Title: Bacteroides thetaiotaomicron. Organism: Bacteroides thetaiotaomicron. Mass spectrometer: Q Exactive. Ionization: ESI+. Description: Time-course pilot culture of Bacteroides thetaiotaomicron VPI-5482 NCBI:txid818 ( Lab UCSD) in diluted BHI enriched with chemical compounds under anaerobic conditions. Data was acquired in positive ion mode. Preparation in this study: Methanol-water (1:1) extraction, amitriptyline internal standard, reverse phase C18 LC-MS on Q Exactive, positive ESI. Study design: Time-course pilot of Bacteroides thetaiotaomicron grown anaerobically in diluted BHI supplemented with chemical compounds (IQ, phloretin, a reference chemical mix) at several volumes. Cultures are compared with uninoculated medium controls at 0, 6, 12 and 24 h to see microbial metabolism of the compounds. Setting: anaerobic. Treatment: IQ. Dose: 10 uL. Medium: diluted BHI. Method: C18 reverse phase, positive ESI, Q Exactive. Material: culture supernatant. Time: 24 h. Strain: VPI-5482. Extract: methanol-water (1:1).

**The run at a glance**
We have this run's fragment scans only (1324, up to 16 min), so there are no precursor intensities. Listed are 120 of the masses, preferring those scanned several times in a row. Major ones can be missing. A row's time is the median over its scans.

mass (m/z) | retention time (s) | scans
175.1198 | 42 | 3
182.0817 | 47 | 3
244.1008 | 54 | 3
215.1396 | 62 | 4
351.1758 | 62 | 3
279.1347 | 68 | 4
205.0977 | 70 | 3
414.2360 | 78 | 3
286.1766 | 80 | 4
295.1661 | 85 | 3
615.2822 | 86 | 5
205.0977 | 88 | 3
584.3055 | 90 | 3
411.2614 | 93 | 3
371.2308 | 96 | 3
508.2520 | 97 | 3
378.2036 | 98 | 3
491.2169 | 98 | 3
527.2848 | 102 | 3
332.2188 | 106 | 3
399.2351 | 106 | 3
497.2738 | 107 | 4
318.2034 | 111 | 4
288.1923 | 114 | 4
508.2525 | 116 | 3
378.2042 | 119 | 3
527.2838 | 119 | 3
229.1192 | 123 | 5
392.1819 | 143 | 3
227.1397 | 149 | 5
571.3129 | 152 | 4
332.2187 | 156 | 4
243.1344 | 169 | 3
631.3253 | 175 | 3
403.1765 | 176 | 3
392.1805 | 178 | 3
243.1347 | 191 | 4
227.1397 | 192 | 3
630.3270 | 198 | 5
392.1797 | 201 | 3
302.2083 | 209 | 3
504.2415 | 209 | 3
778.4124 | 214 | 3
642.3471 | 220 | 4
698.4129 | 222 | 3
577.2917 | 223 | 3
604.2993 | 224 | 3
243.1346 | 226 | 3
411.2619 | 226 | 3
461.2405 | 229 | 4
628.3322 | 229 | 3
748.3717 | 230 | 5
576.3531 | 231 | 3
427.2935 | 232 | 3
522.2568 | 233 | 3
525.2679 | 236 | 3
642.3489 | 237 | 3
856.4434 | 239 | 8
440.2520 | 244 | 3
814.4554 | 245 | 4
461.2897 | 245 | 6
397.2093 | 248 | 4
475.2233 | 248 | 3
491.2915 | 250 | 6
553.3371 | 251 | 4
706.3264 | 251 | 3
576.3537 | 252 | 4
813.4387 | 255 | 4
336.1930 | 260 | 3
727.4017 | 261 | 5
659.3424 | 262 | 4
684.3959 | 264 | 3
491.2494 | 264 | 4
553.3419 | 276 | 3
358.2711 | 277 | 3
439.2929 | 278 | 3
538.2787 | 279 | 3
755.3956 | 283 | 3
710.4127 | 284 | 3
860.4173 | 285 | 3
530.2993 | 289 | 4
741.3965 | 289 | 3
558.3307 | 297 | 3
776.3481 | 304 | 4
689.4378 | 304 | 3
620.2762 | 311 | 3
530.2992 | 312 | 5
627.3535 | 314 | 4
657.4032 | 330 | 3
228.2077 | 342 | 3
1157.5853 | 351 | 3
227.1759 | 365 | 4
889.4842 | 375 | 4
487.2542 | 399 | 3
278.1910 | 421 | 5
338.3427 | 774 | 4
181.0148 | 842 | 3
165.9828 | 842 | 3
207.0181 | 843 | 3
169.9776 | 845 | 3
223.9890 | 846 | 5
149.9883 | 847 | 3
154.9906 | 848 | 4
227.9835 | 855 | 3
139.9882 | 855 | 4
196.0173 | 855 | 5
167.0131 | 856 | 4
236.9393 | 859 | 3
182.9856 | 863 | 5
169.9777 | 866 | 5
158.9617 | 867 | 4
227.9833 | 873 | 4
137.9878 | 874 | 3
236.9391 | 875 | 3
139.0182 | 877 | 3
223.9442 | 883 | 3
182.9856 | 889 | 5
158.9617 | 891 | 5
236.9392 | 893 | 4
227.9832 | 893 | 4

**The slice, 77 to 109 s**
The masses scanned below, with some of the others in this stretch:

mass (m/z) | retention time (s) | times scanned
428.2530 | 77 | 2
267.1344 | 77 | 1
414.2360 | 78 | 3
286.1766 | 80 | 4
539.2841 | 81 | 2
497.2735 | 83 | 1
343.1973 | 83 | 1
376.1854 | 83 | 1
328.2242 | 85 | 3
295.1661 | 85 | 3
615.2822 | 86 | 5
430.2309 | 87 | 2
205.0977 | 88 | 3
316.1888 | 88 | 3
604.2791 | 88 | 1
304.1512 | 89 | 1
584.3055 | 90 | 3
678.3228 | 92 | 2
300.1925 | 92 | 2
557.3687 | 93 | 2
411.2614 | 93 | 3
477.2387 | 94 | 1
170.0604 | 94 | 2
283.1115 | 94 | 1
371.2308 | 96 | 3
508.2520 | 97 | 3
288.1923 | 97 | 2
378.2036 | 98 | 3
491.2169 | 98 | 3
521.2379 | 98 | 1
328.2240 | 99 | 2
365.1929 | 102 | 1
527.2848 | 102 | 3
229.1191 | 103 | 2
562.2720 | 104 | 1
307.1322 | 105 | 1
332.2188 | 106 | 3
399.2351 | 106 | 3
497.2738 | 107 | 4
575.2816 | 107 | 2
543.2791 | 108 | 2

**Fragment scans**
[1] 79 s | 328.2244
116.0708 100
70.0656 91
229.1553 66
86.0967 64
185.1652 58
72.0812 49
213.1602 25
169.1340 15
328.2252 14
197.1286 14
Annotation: Likely formula C16H29N3O4 ([M+H]+, ion C16H30N3O4+). Estimated probability 0.98. Class: Carboxylic acids and derivatives.
Peaks:
- m/z 70.0656 C4H8N+
- m/z 72.0812 C4H10N+
- m/z 86.0967 C5H12N+
- m/z 116.0708 C5H10NO2+
- m/z 169.1340 C9H17N2O+
- m/z 185.1652 C10H21N2O+
- m/z 197.1286 C10H17N2O2+
- m/z 213.1602 C11H21N2O2+
- m/z 229.1553 C11H21N2O3+ loss of C5H9NO
- m/z 328.2252 precursor
Chance of each structure for C16H29N3O4 [M+H]+:
- Ile-Val-Pro, CCC(C)C(N)C(=O)NC(C(=O)N1CCCC1C(=O)O)C(C)C 14%
- Leu-Val-Pro, CC(C)CC(N)C(=O)NC(C(=O)N1CCCC1C(=O)O)C(C)C 6%
- Val-Ile-Pro, CCC(C)C(NC(=O)C(N)C(C)C)C(=O)N1CCCC1C(=O)O 6%
- other 74%

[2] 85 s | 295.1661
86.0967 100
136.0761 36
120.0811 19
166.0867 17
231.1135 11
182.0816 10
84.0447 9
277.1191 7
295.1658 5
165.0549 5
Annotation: Tentatively H-Leu-Tyr-OH, CC(C)CC(N)C(=O)NC(Cc1ccc(O)cc1)C(=O)O or a related isomer (C15H22N2O4, [M+H]+). Estimated probability 0.56.
Peaks:
- m/z 84.0447 C4H6NO+
- m/z 86.0967 C5H12N+
- m/z 120.0811 C8H10N+
- m/z 136.0761 C8H10NO+
- m/z 165.0549 C9H9O3+
- m/z 166.0867 C9H12NO2+
- m/z 182.0816 C9H12NO3+
- m/z 231.1135 C13H15N2O2+
- m/z 295.1658 precursor

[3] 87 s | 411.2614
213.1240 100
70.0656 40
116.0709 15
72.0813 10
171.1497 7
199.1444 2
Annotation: [M+H]+ of C20H34N4O5; probably CC(C)C(N)C(=O)NC(C(=O)N1CCCC1C(=O)N1CCCC1C(=O)O)C(C)C or a near isomer. Estimated probability 0.76.
Peaks:
- m/z 70.0656 C4H8N+
- m/z 72.0813 C4H10N+
- m/z 116.0709 C5H10NO2+
- m/z 171.1497 C9H19N2O+
- m/z 213.1240 C10H17N2O3+

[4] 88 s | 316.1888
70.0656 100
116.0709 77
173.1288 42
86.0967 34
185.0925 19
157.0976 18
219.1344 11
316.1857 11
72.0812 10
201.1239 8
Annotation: Likely formula C14H25N3O5 ([M+H]+, ion C14H26N3O5+). Estimated probability 0.97.
Peaks:
- m/z 70.0656 C4H8N+
- m/z 72.0812 C4H10N+
- m/z 86.0967 C5H12N+
- m/z 116.0709 C5H10NO2+
- m/z 157.0976 C7H13N2O2+
- m/z 173.1288 C8H17N2O2+
- m/z 185.0925 C8H13N2O3+
- m/z 201.1239 C9H17N2O3+
- m/z 219.1344 C9H19N2O4+ loss of C5H7NO
- m/z 316.1857 precursor
Chance of each structure for C14H25N3O5 [M+H]+:
- Ser-Ile-Pro, CCC(C)C(NC(=O)C(N)CO)C(=O)N1CCCC1C(=O)O 17%
- Ser-Leu-Pro, CC(C)CC(NC(=O)C(N)CO)C(=O)N1CCCC1C(=O)O 5%
- Ile-Ser-Pro, CCC(C)C(N)C(=O)NC(CO)C(=O)N1CCCC1C(=O)O 5%
- other 73%

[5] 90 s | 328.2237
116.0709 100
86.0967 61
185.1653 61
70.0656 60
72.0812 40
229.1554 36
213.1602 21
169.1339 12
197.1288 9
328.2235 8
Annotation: Likely formula C16H29N3O4 ([M+H]+, ion C16H30N3O4+). Estimated probability 0.99.
Peaks:
- m/z 70.0656 C4H8N+
- m/z 72.0812 C4H10N+
- m/z 86.0967 C5H12N+
- m/z 116.0709 C5H10NO2+
- m/z 169.1339 C9H17N2O+
- m/z 185.1653 C10H21N2O+
- m/z 197.1288 C10H17N2O2+
- m/z 213.1602 C11H21N2O2+
- m/z 229.1554 C11H21N2O3+ loss of C5H9NO
- m/z 328.2235 precursor
Chance of each structure for C16H29N3O4 [M+H]+:
- Ile-Val-Pro, CCC(C)C(N)C(=O)NC(C(=O)N1CCCC1C(=O)O)C(C)C 14%
- Leu-Val-Pro, CC(C)CC(N)C(=O)NC(C(=O)N1CCCC1C(=O)O)C(C)C 6%
- Val-Ile-Pro, CCC(C)C(NC(=O)C(N)C(C)C)C(=O)N1CCCC1C(=O)O 6%
- other 74%

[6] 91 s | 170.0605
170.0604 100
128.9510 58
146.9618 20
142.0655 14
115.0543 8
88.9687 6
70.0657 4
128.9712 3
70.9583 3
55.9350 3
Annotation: [M+H-H2O]+ of C11H9NO2; best candidate, uncertain: Indoleacrylic acid, O=C(O)C=Cc1c[nH]c2ccccc12.

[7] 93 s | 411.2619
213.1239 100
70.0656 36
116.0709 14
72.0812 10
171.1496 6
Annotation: [M+H]+ of C20H34N4O5; probably CC(C)C(N)C(=O)NC(C(=O)N1CCCC1C(=O)N1CCCC1C(=O)O)C(C)C or a near isomer. Estimated probability 0.76.
Peaks:
- m/z 70.0656 C4H8N+
- m/z 72.0812 C4H10N+
- m/z 116.0709 C5H10NO2+
- m/z 171.1496 C9H19N2O+
- m/z 213.1239 C10H17N2O3+

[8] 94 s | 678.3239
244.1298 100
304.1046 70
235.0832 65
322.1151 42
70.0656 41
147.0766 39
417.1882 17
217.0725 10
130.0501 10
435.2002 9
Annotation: Tentative composition C29H44N9O10+. Estimated probability 0.85.
Peaks:
- m/z 70.0656 C4H8N+
- m/z 130.0501 C5H8NO3+
- m/z 147.0766 C5H11N2O3+
- m/z 217.0725 C10H9N4O2+
- m/z 235.0832 C10H11N4O3+
- m/z 244.1298 C10H18N3O4+
- m/z 435.2002 C19H27N6O6+

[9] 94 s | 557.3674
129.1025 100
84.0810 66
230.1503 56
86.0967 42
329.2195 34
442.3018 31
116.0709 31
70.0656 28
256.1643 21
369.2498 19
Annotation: Tentatively CCC(C)C(NC(=O)C(NC(=O)C(CCCCN)NC(=O)C(N)C(C)O)C(C)C)C(=O)N1CCCC1C(=O)O or a related isomer (C26H48N6O7, [M+H]+). Estimated probability 0.51.
Peaks:
- m/z 70.0656 C4H8N+
- m/z 84.0810 C5H10N+
- m/z 86.0967 C5H12N+
- m/z 116.0709 C5H10NO2+
- m/z 129.1025 C6H13N2O+
- m/z 230.1503 C10H20N3O3+
- m/z 256.1643 C10H20N6O2+•
- m/z 329.2195 C15H29N4O4+
- m/z 369.2498 C18H33N4O4+
Chance of each structure for C26H48N6O7 [M+H]+:
- CCC(C)C(NC(=O)C(NC(=O)C(CCCCN)NC(=O)C(N)C(C)O)C(C)C)C(=O)N1CCCC1C(=O)O 14%
- other 86%

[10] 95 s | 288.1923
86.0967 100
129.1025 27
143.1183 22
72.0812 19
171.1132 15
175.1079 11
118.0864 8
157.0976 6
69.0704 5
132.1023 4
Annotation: Tentatively Ile-Gly-Val, CCC(C)C(N)C(=O)NCC(=O)NC(C(=O)O)C(C)C or a related isomer (C13H25N3O4, [M+H]+). Estimated probability 0.57.
Peaks:
- m/z 69.0704 C5H9+
- m/z 72.0812 C4H10N+
- m/z 86.0967 C5H12N+
- m/z 118.0864 C5H12NO2+
- m/z 129.1025 C6H13N2O+
- m/z 143.1183 C7H15N2O+
- m/z 157.0976 C7H13N2O2+
- m/z 171.1132 C8H15N2O2+
- m/z 175.1079 C7H15N2O3+

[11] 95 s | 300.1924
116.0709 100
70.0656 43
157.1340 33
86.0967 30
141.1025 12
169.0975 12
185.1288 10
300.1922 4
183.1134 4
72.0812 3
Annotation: Tentatively Ala-Ile-Pro, CCC(C)C(NC(=O)C(C)N)C(=O)N1CCCC1C(=O)O or a related isomer (C14H25N3O4, [M+H]+). Estimated probability 0.50.
Peaks:
- m/z 70.0656 C4H8N+
- m/z 86.0967 C5H12N+
- m/z 116.0709 C5H10NO2+
- m/z 141.1025 C7H13N2O+
- m/z 157.1340 C8H17N2O+
- m/z 169.0975 C8H13N2O2+
- m/z 185.1288 C9H17N2O2+
- m/z 300.1922 precursor

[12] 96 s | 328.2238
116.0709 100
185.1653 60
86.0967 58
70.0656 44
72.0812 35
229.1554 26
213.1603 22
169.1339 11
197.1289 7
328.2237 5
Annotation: Likely formula C16H29N3O4 ([M+H]+, ion C16H30N3O4+). Estimated probability 0.98.
Peaks:
- m/z 70.0656 C4H8N+
- m/z 72.0812 C4H10N+
- m/z 86.0967 C5H12N+
- m/z 116.0709 C5H10NO2+
- m/z 169.1339 C9H17N2O+
- m/z 185.1653 C10H21N2O+
- m/z 197.1289 C10H17N2O2+
- m/z 213.1603 C11H21N2O2+
- m/z 229.1554 C11H21N2O3+ loss of C5H9NO
- m/z 328.2237 precursor
Chance of each structure for C16H29N3O4 [M+H]+:
- Ile-Val-Pro, CCC(C)C(N)C(=O)NC(C(=O)N1CCCC1C(=O)O)C(C)C 10%
- Val-Ile-Pro, CCC(C)C(NC(=O)C(N)C(C)C)C(=O)N1CCCC1C(=O)O 8%
- Leu-Val-Pro, CC(C)CC(N)C(=O)NC(C(=O)N1CCCC1C(=O)O)C(C)C 6%
- Val-Leu-Pro, CC(C)CC(NC(=O)C(N)C(C)C)C(=O)N1CCCC1C(=O)O 4%
- other 72%

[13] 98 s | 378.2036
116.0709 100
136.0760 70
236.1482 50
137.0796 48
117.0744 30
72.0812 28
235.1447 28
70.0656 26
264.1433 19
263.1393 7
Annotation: Tentatively Tyr-Val-Pro, CC(C)C(NC(=O)C(N)Cc1ccc(O)cc1)C(=O)N1CCCC1C(=O)O or a related isomer (C19H27N3O5, [M+H]+). Estimated probability 0.53. Class: Carboxylic acids and derivatives.
Peaks:
- m/z 70.0656 C4H8N+
- m/z 72.0812 C4H10N+
- m/z 116.0709 C5H10NO2+
- m/z 136.0760 C8H10NO+
- m/z 235.1447 C13H19N2O2+
- m/z 263.1393 C14H19N2O3+
Chance of each structure for C19H27N3O5 [M+H]+:
- Tyr-Val-Pro, CC(C)C(NC(=O)C(N)Cc1ccc(O)cc1)C(=O)N1CCCC1C(=O)O 17%
- Val-Tyr-Pro, CC(C)C(N)C(=O)NC(Cc1ccc(O)cc1)C(=O)N1CCCC1C(=O)O 11%
- other 72%

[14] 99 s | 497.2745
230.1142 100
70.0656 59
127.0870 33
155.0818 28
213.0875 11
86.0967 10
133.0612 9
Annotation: Tentatively CCC(C)C(NC(=O)C1CCCN1C(=O)CN)C(=O)N1CCCC1C(=O)NC(CC(N)=O)C(=O)O or a related isomer (C22H36N6O7, [M+H]+). Estimated probability 0.52. Class: Polypeptides.
Peaks:
- m/z 70.0656 C4H8N+
- m/z 86.0967 C5H12N+
- m/z 127.0870 C6H11N2O+
- m/z 133.0612 C4H9N2O3+
- m/z 155.0818 C7H11N2O2+
- m/z 213.0875 C9H13N2O4+
- m/z 230.1142 C9H16N3O4+
Chance of each structure for C22H36N6O7 [M+H]+:
- CCC(C)C(NC(=O)C1CCCN1C(=O)CN)C(=O)N1CCCC1C(=O)NC(CC(N)=O)C(=O)O 20%
- CC(C)CC(NC(=O)C1CCCN1C(=O)CN)C(=O)N1CCCC1C(=O)NC(CC(N)=O)C(=O)O (in silico) 6%
- other 74%

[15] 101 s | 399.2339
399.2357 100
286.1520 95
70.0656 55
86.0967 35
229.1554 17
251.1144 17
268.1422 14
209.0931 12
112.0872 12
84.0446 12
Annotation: Probably not a sample metabolite as such: magnesium adduct ion, MgC18H35N2O6+. Estimated probability 0.51.

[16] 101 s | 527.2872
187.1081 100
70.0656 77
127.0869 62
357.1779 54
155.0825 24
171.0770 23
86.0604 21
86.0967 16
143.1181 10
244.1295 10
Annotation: Fragments with one fitting formula: 171.0770 C7H11N2O3+, 155.0825 C7H11N2O2+, 143.1181 C7H15N2O+, 127.0869 C6H11N2O+, 86.0967 C5H12N+, 86.0604 C4H8NO+, 70.0656 C4H8N+. Tentative formulas, best first: C28H39N4O6+ 0.13. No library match.

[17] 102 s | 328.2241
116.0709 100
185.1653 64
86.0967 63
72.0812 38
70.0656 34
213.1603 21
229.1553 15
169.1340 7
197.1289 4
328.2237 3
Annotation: Likely formula C16H29N3O4 ([M+H]+, ion C16H30N3O4+). Estimated probability 0.99.
Peaks:
- m/z 70.0656 C4H8N+
- m/z 72.0812 C4H10N+
- m/z 86.0967 C5H12N+
- m/z 116.0709 C5H10NO2+
- m/z 169.1340 C9H17N2O+
- m/z 185.1653 C10H21N2O+
- m/z 213.1603 C11H21N2O2+
- m/z 229.1553 C11H21N2O3+ loss of C5H9NO
- m/z 328.2237 precursor
Chance of each structure for C16H29N3O4 [M+H]+:
- Ile-Val-Pro, CCC(C)C(N)C(=O)NC(C(=O)N1CCCC1C(=O)O)C(C)C 10%
- Val-Ile-Pro, CCC(C)C(NC(=O)C(N)C(C)C)C(=O)N1CCCC1C(=O)O 8%
- Leu-Val-Pro, CC(C)CC(N)C(=O)NC(C(=O)N1CCCC1C(=O)O)C(C)C 6%
- Val-Leu-Pro, CC(C)CC(NC(=O)C(N)C(C)C)C(=O)N1CCCC1C(=O)O 4%
- other 72%

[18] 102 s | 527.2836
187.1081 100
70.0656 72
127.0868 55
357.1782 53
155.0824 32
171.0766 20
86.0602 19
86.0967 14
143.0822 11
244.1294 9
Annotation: Likely formula C23H38N6O8 ([M+H]+, ion C23H39N6O8+). Estimated probability 0.87.
Peaks:
- m/z 70.0656 C4H8N+
- m/z 86.0602 C4H8NO+
- m/z 86.0967 C5H12N+
- m/z 127.0868 C6H11N2O+
- m/z 143.0822 C6H11N2O2+
- m/z 155.0824 C7H11N2O2+
- m/z 171.0766 C7H11N2O3+
- m/z 187.1081 C8H15N2O3+
- m/z 244.1294 C10H18N3O4+
- m/z 357.1782 C15H25N4O6+

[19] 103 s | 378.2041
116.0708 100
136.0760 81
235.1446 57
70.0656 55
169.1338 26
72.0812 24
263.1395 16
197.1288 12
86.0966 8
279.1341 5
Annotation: Likely formula C19H27N3O5 ([M+H]+, ion C19H28N3O5+). Estimated probability 1.00.
Peaks:
- m/z 70.0656 C4H8N+
- m/z 72.0812 C4H10N+
- m/z 86.0966 C5H12N+
- m/z 116.0708 C5H10NO2+
- m/z 136.0760 C8H10NO+
- m/z 169.1338 C9H17N2O+
- m/z 197.1288 C10H17N2O2+
- m/z 235.1446 C13H19N2O2+
- m/z 263.1395 C14H19N2O3+
- m/z 279.1341 C14H19N2O4+ loss of C5H9NO
Chance of each structure for C19H27N3O5 [M+H]+:
- Val-Tyr-Pro, CC(C)C(N)C(=O)NC(Cc1ccc(O)cc1)C(=O)N1CCCC1C(=O)O 27%
- Tyr-Val-Pro, CC(C)C(NC(=O)C(N)Cc1ccc(O)cc1)C(=O)N1CCCC1C(=O)O 20%
- other 53%

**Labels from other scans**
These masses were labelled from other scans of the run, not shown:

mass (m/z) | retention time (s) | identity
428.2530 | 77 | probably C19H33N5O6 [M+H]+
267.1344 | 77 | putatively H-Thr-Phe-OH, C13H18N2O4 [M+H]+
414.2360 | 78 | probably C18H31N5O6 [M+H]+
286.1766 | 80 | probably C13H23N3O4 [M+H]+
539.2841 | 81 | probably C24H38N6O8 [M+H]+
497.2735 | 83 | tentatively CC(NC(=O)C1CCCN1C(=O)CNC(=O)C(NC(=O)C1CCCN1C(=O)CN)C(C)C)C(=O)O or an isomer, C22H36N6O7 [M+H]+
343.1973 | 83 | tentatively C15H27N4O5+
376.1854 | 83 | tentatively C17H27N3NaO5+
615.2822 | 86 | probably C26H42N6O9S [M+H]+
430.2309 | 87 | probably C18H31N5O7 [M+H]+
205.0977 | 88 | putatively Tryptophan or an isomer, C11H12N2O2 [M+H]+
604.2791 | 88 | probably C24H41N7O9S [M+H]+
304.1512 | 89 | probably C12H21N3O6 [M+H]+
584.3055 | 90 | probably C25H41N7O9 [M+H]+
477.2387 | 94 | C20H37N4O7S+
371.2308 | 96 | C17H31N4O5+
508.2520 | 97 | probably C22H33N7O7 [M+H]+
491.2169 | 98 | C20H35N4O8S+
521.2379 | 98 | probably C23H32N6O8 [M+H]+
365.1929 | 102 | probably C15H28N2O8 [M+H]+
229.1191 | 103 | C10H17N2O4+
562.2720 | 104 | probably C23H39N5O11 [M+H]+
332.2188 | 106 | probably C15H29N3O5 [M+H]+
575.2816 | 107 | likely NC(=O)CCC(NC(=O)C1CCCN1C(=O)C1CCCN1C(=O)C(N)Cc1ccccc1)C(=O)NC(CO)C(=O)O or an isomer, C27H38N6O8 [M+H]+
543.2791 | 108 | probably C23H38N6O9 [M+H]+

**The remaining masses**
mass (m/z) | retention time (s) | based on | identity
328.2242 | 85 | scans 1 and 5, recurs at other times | probably C16H29N3O4 [M+H]+ (perhaps background, or a peak's tail)
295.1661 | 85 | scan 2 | tentatively H-Leu-Tyr-OH or an isomer, C15H22N2O4 [M+H]+
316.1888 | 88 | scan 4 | probably C14H25N3O5 [M+H]+
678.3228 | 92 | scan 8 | tentatively C29H44N9O10+
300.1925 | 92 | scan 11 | tentatively Ala-Ile-Pro or an isomer, C14H25N3O4 [M+H]+
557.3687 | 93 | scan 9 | tentatively CCC(C)C(NC(=O)C(NC(=O)C(CCCCN)NC(=O)C(N)C(C)O)C(C)C)C(=O)N1CCCC1C(=O)O or an isomer, C26H48N6O7 [M+H]+
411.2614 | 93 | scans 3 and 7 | likely CC(C)C(N)C(=O)NC(C(=O)N1CCCC1C(=O)N1CCCC1C(=O)O)C(C)C or an isomer, C20H34N4O5 [M+H]+
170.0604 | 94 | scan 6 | tentatively Indoleacrylic acid, C11H9NO2 [M+H-H2O]+
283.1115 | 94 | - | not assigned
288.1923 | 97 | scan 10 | tentatively Ile-Gly-Val or an isomer, C13H25N3O4 [M+H]+
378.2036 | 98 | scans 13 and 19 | tentatively Tyr-Val-Pro or an isomer, C19H27N3O5 [M+H]+
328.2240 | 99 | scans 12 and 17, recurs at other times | probably C16H29N3O4 [M+H]+ (perhaps background, or a peak's tail)
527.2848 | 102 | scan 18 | probably C23H38N6O8 [M+H]+
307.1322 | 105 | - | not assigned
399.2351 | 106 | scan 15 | probably a magnesium adduct ion
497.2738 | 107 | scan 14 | tentatively CCC(C)C(NC(=O)C1CCCN1C(=O)CN)C(=O)N1CCCC1C(=O)NC(CC(N)=O)C(=O)O or an isomer, C22H36N6O7 [M+H]+